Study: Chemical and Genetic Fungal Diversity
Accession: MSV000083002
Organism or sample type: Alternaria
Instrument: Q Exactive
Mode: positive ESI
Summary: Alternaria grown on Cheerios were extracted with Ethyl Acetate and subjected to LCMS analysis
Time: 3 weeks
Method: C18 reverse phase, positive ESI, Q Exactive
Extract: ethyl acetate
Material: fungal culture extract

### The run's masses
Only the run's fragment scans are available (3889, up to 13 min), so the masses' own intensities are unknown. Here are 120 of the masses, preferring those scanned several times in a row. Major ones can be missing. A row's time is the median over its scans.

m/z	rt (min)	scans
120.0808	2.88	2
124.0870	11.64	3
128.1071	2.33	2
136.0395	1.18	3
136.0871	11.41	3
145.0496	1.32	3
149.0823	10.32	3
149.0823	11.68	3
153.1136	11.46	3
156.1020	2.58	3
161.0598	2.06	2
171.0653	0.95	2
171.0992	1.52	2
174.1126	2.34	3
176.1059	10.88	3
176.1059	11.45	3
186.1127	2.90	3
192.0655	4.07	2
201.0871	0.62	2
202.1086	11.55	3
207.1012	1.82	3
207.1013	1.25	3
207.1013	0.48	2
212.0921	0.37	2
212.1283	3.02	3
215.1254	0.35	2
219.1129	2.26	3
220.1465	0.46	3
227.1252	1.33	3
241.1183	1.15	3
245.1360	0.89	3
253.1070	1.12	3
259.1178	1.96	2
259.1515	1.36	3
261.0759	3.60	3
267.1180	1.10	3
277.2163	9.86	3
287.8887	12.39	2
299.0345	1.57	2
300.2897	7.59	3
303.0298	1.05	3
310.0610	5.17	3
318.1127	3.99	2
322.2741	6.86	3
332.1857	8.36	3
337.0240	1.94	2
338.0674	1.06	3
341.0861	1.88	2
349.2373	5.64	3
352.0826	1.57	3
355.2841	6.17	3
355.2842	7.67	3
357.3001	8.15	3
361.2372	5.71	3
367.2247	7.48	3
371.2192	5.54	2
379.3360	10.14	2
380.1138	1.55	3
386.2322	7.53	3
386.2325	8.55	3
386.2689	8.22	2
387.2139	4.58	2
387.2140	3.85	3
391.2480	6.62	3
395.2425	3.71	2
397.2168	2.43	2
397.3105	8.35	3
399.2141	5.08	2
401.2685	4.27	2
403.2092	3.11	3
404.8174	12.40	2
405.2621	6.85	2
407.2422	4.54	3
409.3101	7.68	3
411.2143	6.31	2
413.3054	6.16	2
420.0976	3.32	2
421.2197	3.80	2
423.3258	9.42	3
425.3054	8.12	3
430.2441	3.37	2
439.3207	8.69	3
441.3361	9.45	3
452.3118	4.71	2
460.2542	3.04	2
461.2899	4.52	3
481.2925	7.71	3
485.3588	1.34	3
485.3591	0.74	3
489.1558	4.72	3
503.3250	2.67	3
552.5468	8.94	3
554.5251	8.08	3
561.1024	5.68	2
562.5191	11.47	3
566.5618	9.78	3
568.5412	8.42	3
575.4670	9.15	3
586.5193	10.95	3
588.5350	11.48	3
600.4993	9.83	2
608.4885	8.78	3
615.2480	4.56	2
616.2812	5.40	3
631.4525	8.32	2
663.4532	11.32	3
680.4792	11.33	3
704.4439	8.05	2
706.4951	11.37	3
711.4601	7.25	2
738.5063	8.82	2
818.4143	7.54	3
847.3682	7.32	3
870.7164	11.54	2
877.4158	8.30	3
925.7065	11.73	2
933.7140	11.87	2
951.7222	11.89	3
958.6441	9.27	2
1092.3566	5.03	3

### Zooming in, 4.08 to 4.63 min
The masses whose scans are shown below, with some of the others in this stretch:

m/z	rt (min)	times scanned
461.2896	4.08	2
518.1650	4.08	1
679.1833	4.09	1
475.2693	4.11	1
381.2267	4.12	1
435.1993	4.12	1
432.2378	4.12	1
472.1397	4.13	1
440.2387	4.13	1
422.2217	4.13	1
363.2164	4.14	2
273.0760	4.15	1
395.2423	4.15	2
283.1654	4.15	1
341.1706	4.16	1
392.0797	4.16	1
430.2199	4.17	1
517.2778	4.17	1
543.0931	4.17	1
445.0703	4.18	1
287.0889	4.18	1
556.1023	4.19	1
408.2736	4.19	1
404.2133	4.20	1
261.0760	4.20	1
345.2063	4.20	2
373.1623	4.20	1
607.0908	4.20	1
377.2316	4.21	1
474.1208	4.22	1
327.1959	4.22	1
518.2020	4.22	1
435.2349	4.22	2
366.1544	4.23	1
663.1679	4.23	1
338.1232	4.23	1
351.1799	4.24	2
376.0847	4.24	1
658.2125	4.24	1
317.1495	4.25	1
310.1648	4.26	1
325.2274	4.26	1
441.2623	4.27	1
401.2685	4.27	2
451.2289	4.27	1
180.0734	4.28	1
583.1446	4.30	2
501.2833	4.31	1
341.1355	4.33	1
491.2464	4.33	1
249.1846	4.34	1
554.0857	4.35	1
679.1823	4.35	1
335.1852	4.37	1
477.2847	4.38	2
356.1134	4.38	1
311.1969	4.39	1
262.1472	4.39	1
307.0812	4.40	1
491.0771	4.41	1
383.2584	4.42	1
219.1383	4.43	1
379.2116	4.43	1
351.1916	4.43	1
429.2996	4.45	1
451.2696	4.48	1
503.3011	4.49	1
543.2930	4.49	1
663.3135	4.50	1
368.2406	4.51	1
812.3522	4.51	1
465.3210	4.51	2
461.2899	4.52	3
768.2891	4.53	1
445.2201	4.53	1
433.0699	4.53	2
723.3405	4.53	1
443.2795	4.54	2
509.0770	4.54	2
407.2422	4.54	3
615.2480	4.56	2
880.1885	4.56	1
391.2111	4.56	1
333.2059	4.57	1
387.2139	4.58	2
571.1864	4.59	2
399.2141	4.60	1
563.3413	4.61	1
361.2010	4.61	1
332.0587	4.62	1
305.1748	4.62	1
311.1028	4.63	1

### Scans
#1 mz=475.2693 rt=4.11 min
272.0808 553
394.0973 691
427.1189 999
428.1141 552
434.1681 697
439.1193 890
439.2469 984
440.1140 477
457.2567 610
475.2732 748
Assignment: No confident formula. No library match.

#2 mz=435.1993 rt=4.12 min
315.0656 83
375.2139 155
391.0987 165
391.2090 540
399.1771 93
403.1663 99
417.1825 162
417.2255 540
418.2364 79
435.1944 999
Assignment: Losses from the precursor: CO2 to 391.2090. No confident formula. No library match.

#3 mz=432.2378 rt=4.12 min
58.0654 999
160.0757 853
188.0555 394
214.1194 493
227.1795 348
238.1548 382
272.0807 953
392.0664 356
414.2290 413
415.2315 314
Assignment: Tentative composition C24H34NO6+. This scan alone may not settle the call. Estimated probability 0.75.
Annotated peaks: 58.0654 C3H8N+; 160.0757 C10H10NO+; 188.0555 C7H10NO5+; 227.1795 C17H23+; 414.2290 C24H32NO5+ (loss of H2O)

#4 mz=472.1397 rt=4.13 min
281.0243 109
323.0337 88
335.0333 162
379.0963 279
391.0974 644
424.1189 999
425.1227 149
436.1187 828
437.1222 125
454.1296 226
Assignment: Losses from the precursor: H2O to 454.1296, 2 H2O to 436.1187. No confident formula. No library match.

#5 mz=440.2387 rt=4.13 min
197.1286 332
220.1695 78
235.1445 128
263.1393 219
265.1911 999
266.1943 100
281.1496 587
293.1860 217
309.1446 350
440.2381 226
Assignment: Tentative formulas, best first: C21H34N3O7+ 0.63. If right, neutral C21H33N3O7, [M+H]+. If C21H34N3O7+: peaks explained: 309.1446 C15H21N2O5+, 293.1860 C16H25N2O3+, 281.1496 C14H21N2O4+, 265.1911 C15H25N2O2+, 263.1393 C14H19N2O3+, 235.1445 C13H19N2O2+, 220.1695 C14H22NO+, 197.1286 C10H17N2O2+. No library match.

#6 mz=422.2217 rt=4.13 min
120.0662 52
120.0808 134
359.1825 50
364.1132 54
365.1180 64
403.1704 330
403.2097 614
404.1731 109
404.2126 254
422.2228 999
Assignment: By mass alone: 120.0808 C8H10N+. Commonly read as 120.0808 (phenylalanine immonium), though other structures fit. No confident formula. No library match.

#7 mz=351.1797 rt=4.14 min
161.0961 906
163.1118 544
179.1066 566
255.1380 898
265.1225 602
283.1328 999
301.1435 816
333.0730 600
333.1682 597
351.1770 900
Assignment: C19H27O6+; most likely C19H26O6 as [M+H]+. No structure assigned. Estimated probability 0.81.
Structure candidates for C19H26O6 [M+H]+, most likely first: 7% COC(=O)C(C)=CCCC(C)=CCC1(CC(=O)O)CC(=O)CCC1=O; 3% C=C(CCC(=O)O)C1CCC2(C)OC3=C(CC12)C(=O)C(OC)CC3O (in silico); 90% something else
Annotated peaks: 161.0961 C11H13O+; 163.1118 C11H15O+; 179.1066 C11H15O2+; 255.1380 C17H19O2+; 265.1225 C18H17O2+; 283.1328 C18H19O3+; 301.1435 C18H21O4+; 351.1770 precursor

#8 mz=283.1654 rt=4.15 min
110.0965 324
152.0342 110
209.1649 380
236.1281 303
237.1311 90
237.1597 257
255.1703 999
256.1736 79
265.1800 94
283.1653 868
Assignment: C14H23N2O4+; most likely C14H22N2O4 as [M+H]+. No structure assigned. Estimated probability 0.82.
Annotated peaks: 110.0965 C7H12N+; 152.0342 C7H6NO3+; 209.1649 C12H21N2O+ (loss of C2H2O3); 236.1281 C13H18NO3+ (loss of CH5NO); 237.1597 C13H21N2O2+ (loss of CH2O2); 255.1703 C13H23N2O3+ (loss of CO); 283.1653 precursor

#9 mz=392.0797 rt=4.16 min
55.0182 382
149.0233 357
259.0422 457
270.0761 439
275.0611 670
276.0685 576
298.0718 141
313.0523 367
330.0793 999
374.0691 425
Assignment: Reads as metal adduct ion. Estimated probability 0.50.

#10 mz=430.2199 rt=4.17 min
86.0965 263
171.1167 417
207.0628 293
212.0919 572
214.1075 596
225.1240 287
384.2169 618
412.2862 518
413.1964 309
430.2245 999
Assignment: By mass alone: 171.1167 C13H15+, 86.0965 C5H12N+. Commonly read as 86.0965 (leucine or isoleucine immonium), though other structures fit. No confident formula. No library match.

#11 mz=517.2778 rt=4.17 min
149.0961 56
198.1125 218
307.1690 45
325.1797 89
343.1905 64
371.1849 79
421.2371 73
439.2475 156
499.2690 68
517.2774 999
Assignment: By mass alone: 149.0961 C10H13O+. No confident formula. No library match.

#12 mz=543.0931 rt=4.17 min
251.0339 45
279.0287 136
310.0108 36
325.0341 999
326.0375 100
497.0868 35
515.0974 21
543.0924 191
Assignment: Tentative formulas, best first: C29H19O11+ 0.75; C23H25Cl2N2O9+ 0.17. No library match.

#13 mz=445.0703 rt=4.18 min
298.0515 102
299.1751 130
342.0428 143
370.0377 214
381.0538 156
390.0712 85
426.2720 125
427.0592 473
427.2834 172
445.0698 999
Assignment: Tentative composition C20H17N2O8S+. Estimated probability 0.81.
Annotated peaks: 342.0428 C17H12NO5S+; 370.0377 C18H12NO6S+ (loss of C2H5NO2); 381.0538 C19H13N2O5S+ (loss of CH2O2 + H2O); 427.0592 C20H15N2O7S+ (loss of H2O); 445.0698 precursor

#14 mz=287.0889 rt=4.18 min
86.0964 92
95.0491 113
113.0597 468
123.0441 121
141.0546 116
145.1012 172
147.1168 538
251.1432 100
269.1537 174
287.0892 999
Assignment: By mass alone: 147.1168 C11H15+, 145.1012 C11H13+, 141.0546 C7H9O3+, 123.0441 C7H7O2+, 113.0597 C6H9O2+, 95.0491 C6H7O+, 86.0964 C5H12N+. Commonly read as 86.0964 (leucine or isoleucine immonium), though other structures fit. No confident formula. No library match.

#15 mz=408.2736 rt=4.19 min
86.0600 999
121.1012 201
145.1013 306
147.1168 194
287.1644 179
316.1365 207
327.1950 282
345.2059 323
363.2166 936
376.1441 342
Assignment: Tentative composition C23H38NO5+. Estimated probability 0.78.
Annotated peaks: 145.1013 C11H13+; 147.1168 C11H15+; 327.1950 C21H27O3+; 345.2059 C21H29O4+; 363.2166 C21H31O5+ (loss of C2H7N)

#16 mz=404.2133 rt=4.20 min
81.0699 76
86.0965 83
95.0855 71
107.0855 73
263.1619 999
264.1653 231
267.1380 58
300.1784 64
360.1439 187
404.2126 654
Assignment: Tentative composition C21H32NaO6+. What was isolated is the M+1 isotope of that ion. Estimated probability 0.70.

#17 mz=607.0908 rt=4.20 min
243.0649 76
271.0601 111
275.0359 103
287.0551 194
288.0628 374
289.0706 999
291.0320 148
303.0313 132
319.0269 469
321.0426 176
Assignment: C30H23O12S+; most likely C30H22O12S as [M+H]+. No structure assigned. Estimated probability 0.81.
Annotated peaks: 243.0649 C14H11O4+; 271.0601 C15H11O5+; 287.0551 C15H11O6+; 288.0628 C15H12O6+•; 289.0706 C15H13O6+; 291.0320 C14H11O5S+; 303.0313 C15H11O5S+; 319.0269 C15H11O6S+; 321.0426 C15H13O6S+

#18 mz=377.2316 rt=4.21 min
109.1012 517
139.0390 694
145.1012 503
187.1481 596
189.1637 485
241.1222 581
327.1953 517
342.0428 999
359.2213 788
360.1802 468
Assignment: Tentative composition C22H33O5+. Estimated probability 0.60.
Annotated peaks: 109.1012 C8H13+; 139.0390 C7H7O3+; 145.1012 C11H13+; 187.1481 C14H19+; 189.1637 C14H21+; 327.1953 C21H27O3+; 359.2213 C22H31O4+ (loss of H2O)

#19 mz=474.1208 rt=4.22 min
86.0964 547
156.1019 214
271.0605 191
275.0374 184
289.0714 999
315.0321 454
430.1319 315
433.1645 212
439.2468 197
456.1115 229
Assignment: Losses from the precursor: H2O to 456.1115, CO2 to 430.1319. By mass alone: 156.1019 C8H14NO2+, 86.0964 C5H12N+. Commonly read as 86.0964 (leucine or isoleucine immonium), though other structures fit. No confident formula. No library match.

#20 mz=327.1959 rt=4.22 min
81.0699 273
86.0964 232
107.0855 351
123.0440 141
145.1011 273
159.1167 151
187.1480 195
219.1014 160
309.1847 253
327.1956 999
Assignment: Losses from the precursor: H2O to 309.1847. By mass alone: 159.1167 C12H15+, 145.1011 C11H13+, 123.0440 C7H7O2+, 107.0855 C8H11+, 86.0964 C5H12N+, 81.0699 C6H9+. Commonly read as 86.0964 (leucine or isoleucine immonium), though other structures fit. No confident formula. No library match.

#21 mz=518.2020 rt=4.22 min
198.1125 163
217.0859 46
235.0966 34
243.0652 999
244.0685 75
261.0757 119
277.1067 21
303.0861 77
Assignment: Tentative composition C26H32NO10+. This ion alone may not settle the call. Estimated probability 0.67.
Annotated peaks: 198.1125 C10H16NO3+; 217.0859 C13H13O3+; 243.0652 C14H11O4+; 261.0757 C14H13O5+; 303.0861 C16H15O6+

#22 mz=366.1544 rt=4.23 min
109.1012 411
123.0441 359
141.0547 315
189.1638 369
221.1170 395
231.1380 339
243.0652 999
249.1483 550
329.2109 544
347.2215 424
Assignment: Tentative composition C18H24NO7+. Estimated probability 0.63.
Annotated peaks: 109.1012 C8H13+; 123.0441 C7H7O2+; 141.0547 C7H9O3+; 189.1638 C14H21+; 221.1170 C13H17O3+; 231.1380 C15H19O2+; 249.1483 C15H21O3+

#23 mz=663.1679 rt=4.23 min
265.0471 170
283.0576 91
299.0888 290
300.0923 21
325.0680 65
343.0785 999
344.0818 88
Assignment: The ion is C32H32NaO14+. Estimated probability 0.98.
Annotated peaks: 265.0471 C14H10NaO4+; 283.0576 C14H12NaO5+; 299.0888 C15H16NaO5+; 325.0680 C16H14NaO6+; 343.0785 C16H16NaO7+

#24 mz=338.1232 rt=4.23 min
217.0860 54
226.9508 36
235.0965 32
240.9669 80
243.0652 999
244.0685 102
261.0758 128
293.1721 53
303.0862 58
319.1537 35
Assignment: C16H20NO7+; most likely C16H16O7 as [M+NH4]+. No structure assigned. Estimated probability 0.99.
Annotated peaks: 217.0860 C13H13O3+; 243.0652 C14H11O4+; 261.0758 C14H13O5+ (loss of C2H7NO2); 303.0862 C16H15O6+ (loss of H2O + NH3)

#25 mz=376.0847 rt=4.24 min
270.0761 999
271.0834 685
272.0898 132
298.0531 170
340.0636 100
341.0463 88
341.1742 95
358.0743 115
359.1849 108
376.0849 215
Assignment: Tentative composition C18H18NO6S+. Estimated probability 0.56.
Annotated peaks: 270.0761 C15H12NO4+; 271.0834 C15H13NO4+•; 298.0531 C16H12NO3S+ (loss of C2H6O3); 340.0636 C18H14NO4S+ (loss of 2 H2O); 358.0743 C18H16NO5S+ (loss of H2O); 376.0849 precursor

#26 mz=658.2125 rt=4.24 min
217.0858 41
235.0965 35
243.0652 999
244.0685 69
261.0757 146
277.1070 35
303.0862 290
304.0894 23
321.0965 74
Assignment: Elutes with scan 24, and the two masses fit one molecule, C16H16O7, as [M+NH4]+ there and [2M+NH4]+ here. So this ion is probably C32H36NO14+.
Annotated peaks: 217.0858 C13H13O3+; 243.0652 C14H11O4+; 261.0757 C14H13O5+; 303.0862 C16H15O6+; 321.0965 C16H17O7+

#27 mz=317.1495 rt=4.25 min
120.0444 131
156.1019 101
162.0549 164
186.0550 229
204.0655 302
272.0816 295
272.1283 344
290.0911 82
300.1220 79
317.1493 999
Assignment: C17H21N2O4+; most likely C17H20N2O4 as [M+H]+. No structure assigned. Estimated probability 0.74.
Annotated peaks: 120.0444 C7H6NO+; 156.1019 C8H14NO2+; 162.0549 C9H8NO2+; 186.0550 C11H8NO2+; 204.0655 C11H10NO3+; 272.1283 C16H18NO3+ (loss of CH3NO); 317.1493 precursor

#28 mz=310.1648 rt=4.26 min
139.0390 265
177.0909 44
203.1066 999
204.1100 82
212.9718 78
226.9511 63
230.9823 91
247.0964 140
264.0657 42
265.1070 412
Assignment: C16H24NO5+; most likely C16H20O5 as [M+NH4]+. No structure assigned. Estimated probability 0.85.
Annotated peaks: 139.0390 C7H7O3+; 177.0909 C11H13O2+; 203.1066 C13H15O2+; 247.0964 C14H15O4+; 265.1070 C14H17O5+ (loss of C2H7N)

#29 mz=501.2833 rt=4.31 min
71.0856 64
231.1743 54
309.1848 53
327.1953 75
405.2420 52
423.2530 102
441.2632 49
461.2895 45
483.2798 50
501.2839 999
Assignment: The ion is C29H41O7+. Estimated probability 0.95.
Annotated peaks: 71.0856 C5H11+; 231.1743 C16H23O+; 309.1848 C21H25O2+; 327.1953 C21H27O3+; 405.2420 C27H33O3+; 423.2530 C27H35O4+ (loss of C2H6O3); 441.2632 C27H37O5+ (loss of C2H4O2); 501.2839 precursor

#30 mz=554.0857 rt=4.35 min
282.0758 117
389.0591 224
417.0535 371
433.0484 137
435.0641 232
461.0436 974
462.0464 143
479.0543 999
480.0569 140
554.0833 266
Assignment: Losses from the precursor: C2H5NO2 to 479.0543. No confident formula. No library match.

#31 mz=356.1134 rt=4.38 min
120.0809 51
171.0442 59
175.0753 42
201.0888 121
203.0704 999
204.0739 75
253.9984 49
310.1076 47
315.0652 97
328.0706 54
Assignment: C19H17NO6, [M+H]+: COc1cc(C=CC=CC(=O)Nc2ccc(O)cc2C(=O)O)ccc1O or an isomer (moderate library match).
Annotated peaks: 171.0442 C11H7O2+; 175.0753 C11H11O2+; 203.0704 C12H11O3+

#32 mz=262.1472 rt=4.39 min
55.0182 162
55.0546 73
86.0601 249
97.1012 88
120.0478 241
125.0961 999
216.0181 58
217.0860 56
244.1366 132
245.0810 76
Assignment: C12H24NO3S+; most likely C12H23NO3S as [M+H]+. No structure assigned. Estimated probability 0.99. Likely class: Fatty Acyls.
Annotated peaks: 55.0182 C3H3O+; 55.0546 C4H7+; 86.0601 C4H8NO+; 97.1012 C7H13+; 120.0478 C4H10NOS+; 125.0961 C8H13O+; 244.1366 C12H22NO2S+ (loss of H2O)

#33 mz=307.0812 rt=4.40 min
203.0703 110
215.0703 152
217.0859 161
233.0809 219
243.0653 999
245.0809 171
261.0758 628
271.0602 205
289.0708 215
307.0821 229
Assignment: The ion is C15H15O7+. Estimated probability 1.00.
Annotated peaks: 203.0703 C12H11O3+; 215.0703 C13H11O3+ (loss of C2H4O4); 217.0859 C13H13O3+ (loss of C2H2O4); 233.0809 C13H13O4+ (loss of C2H2O3); 243.0653 C14H11O4+ (loss of CH2O2 + H2O); 245.0809 C14H13O4+ (loss of CH2O3); 261.0758 C14H13O5+ (loss of CH2O2); 271.0602 C15H11O5+ (loss of 2 H2O); 289.0708 C15H13O6+ (loss of H2O); 307.0821 precursor

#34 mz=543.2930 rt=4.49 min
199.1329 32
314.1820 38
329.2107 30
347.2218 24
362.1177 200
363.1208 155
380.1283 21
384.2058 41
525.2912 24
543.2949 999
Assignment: Tentative composition C29H44NaO8+.

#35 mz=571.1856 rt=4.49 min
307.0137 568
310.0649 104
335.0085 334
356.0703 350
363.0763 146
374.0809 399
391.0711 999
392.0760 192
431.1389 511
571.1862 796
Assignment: Tentative formulas, best first: C27H31N4O8S+ 0.15. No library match.

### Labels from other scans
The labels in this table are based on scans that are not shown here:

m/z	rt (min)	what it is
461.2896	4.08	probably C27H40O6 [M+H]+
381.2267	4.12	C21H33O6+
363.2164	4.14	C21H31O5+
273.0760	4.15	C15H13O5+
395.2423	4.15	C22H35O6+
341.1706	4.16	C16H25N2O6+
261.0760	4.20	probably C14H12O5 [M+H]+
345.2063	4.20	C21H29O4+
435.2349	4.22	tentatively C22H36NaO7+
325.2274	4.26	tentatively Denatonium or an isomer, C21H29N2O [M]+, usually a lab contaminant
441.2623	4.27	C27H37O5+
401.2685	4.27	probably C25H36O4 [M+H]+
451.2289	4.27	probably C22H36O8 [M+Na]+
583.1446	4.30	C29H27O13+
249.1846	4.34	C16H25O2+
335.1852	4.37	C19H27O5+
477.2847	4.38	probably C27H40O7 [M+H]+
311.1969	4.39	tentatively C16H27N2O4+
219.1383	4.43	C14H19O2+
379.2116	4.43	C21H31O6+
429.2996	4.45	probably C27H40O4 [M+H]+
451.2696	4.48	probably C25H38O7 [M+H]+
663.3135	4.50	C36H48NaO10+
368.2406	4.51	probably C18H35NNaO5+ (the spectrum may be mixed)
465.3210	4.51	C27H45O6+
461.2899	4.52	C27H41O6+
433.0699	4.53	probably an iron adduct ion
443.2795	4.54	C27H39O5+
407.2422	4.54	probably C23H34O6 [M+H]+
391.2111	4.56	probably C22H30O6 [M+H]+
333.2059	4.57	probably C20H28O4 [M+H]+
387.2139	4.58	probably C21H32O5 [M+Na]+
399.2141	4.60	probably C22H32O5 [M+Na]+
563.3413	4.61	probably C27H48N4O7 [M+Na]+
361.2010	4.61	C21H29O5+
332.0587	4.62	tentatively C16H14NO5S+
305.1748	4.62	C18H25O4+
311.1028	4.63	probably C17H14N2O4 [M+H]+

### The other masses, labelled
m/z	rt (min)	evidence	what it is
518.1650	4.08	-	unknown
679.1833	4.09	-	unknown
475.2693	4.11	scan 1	unknown
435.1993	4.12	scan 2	unknown
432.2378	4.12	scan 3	tentatively C24H34NO6+
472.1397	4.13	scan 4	unknown
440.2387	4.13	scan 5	unknown
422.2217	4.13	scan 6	unknown
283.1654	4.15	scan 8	probably C14H22N2O4 [M+H]+
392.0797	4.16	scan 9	probably a metal adduct ion
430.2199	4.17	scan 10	unknown
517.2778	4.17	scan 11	unknown
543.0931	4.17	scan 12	unknown
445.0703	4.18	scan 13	tentatively C20H17N2O8S+
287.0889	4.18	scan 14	unknown
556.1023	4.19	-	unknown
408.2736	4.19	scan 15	tentatively C23H38NO5+
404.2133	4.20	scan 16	perhaps an isotope peak of C21H32NaO6+
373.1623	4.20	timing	probably [M+Na]+ of the molecule that gives 351.1799 (C19H26O6)
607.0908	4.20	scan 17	probably C30H22O12S [M+H]+
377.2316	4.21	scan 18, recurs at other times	tentatively C22H33O5+ (perhaps background, or a peak's tail)
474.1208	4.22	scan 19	unknown
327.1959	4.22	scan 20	unknown
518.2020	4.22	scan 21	tentatively C26H32NO10+
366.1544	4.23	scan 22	tentatively C18H24NO7+
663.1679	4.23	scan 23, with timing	probably [2M+Na]+ of the molecule that gives 338.1232 (C16H16O7)
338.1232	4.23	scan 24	probably C16H16O7 [M+NH4]+
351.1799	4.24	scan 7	probably C19H26O6 [M+H]+
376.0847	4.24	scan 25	tentatively C18H18NO6S+
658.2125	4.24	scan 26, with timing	probably [2M+NH4]+ of the molecule that gives 338.1232 (C16H16O7)
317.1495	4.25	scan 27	probably C17H20N2O4 [M+H]+
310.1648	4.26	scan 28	probably C16H20O5 [M+NH4]+
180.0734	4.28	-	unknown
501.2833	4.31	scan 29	C29H41O7+
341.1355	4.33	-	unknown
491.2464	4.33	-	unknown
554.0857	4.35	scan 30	unknown
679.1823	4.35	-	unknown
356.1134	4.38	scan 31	tentatively COc1cc(C=CC=CC(=O)Nc2ccc(O)cc2C(=O)O)ccc1O or an isomer, C19H17NO6 [M+H]+
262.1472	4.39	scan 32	probably C12H23NO3S [M+H]+
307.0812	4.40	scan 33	C15H15O7+
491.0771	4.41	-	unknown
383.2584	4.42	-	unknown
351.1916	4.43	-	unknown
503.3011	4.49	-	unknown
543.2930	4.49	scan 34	tentatively C29H44NaO8+
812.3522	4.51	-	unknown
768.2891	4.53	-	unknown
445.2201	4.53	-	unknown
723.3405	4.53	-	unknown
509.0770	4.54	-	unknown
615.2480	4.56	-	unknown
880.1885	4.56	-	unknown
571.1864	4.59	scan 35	unknown

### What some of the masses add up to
- At 4.23 min, 3 masses probably come from one molecule, C16H16O7: 338.1232 [M+NH4]+, 663.1679 [2M+Na]+ and 658.2125 [2M+NH4]+.
- At 4.24 min, 2 masses probably come from one molecule, C19H26O6: 351.1799 [M+H]+ and 373.1623 [M+Na]+.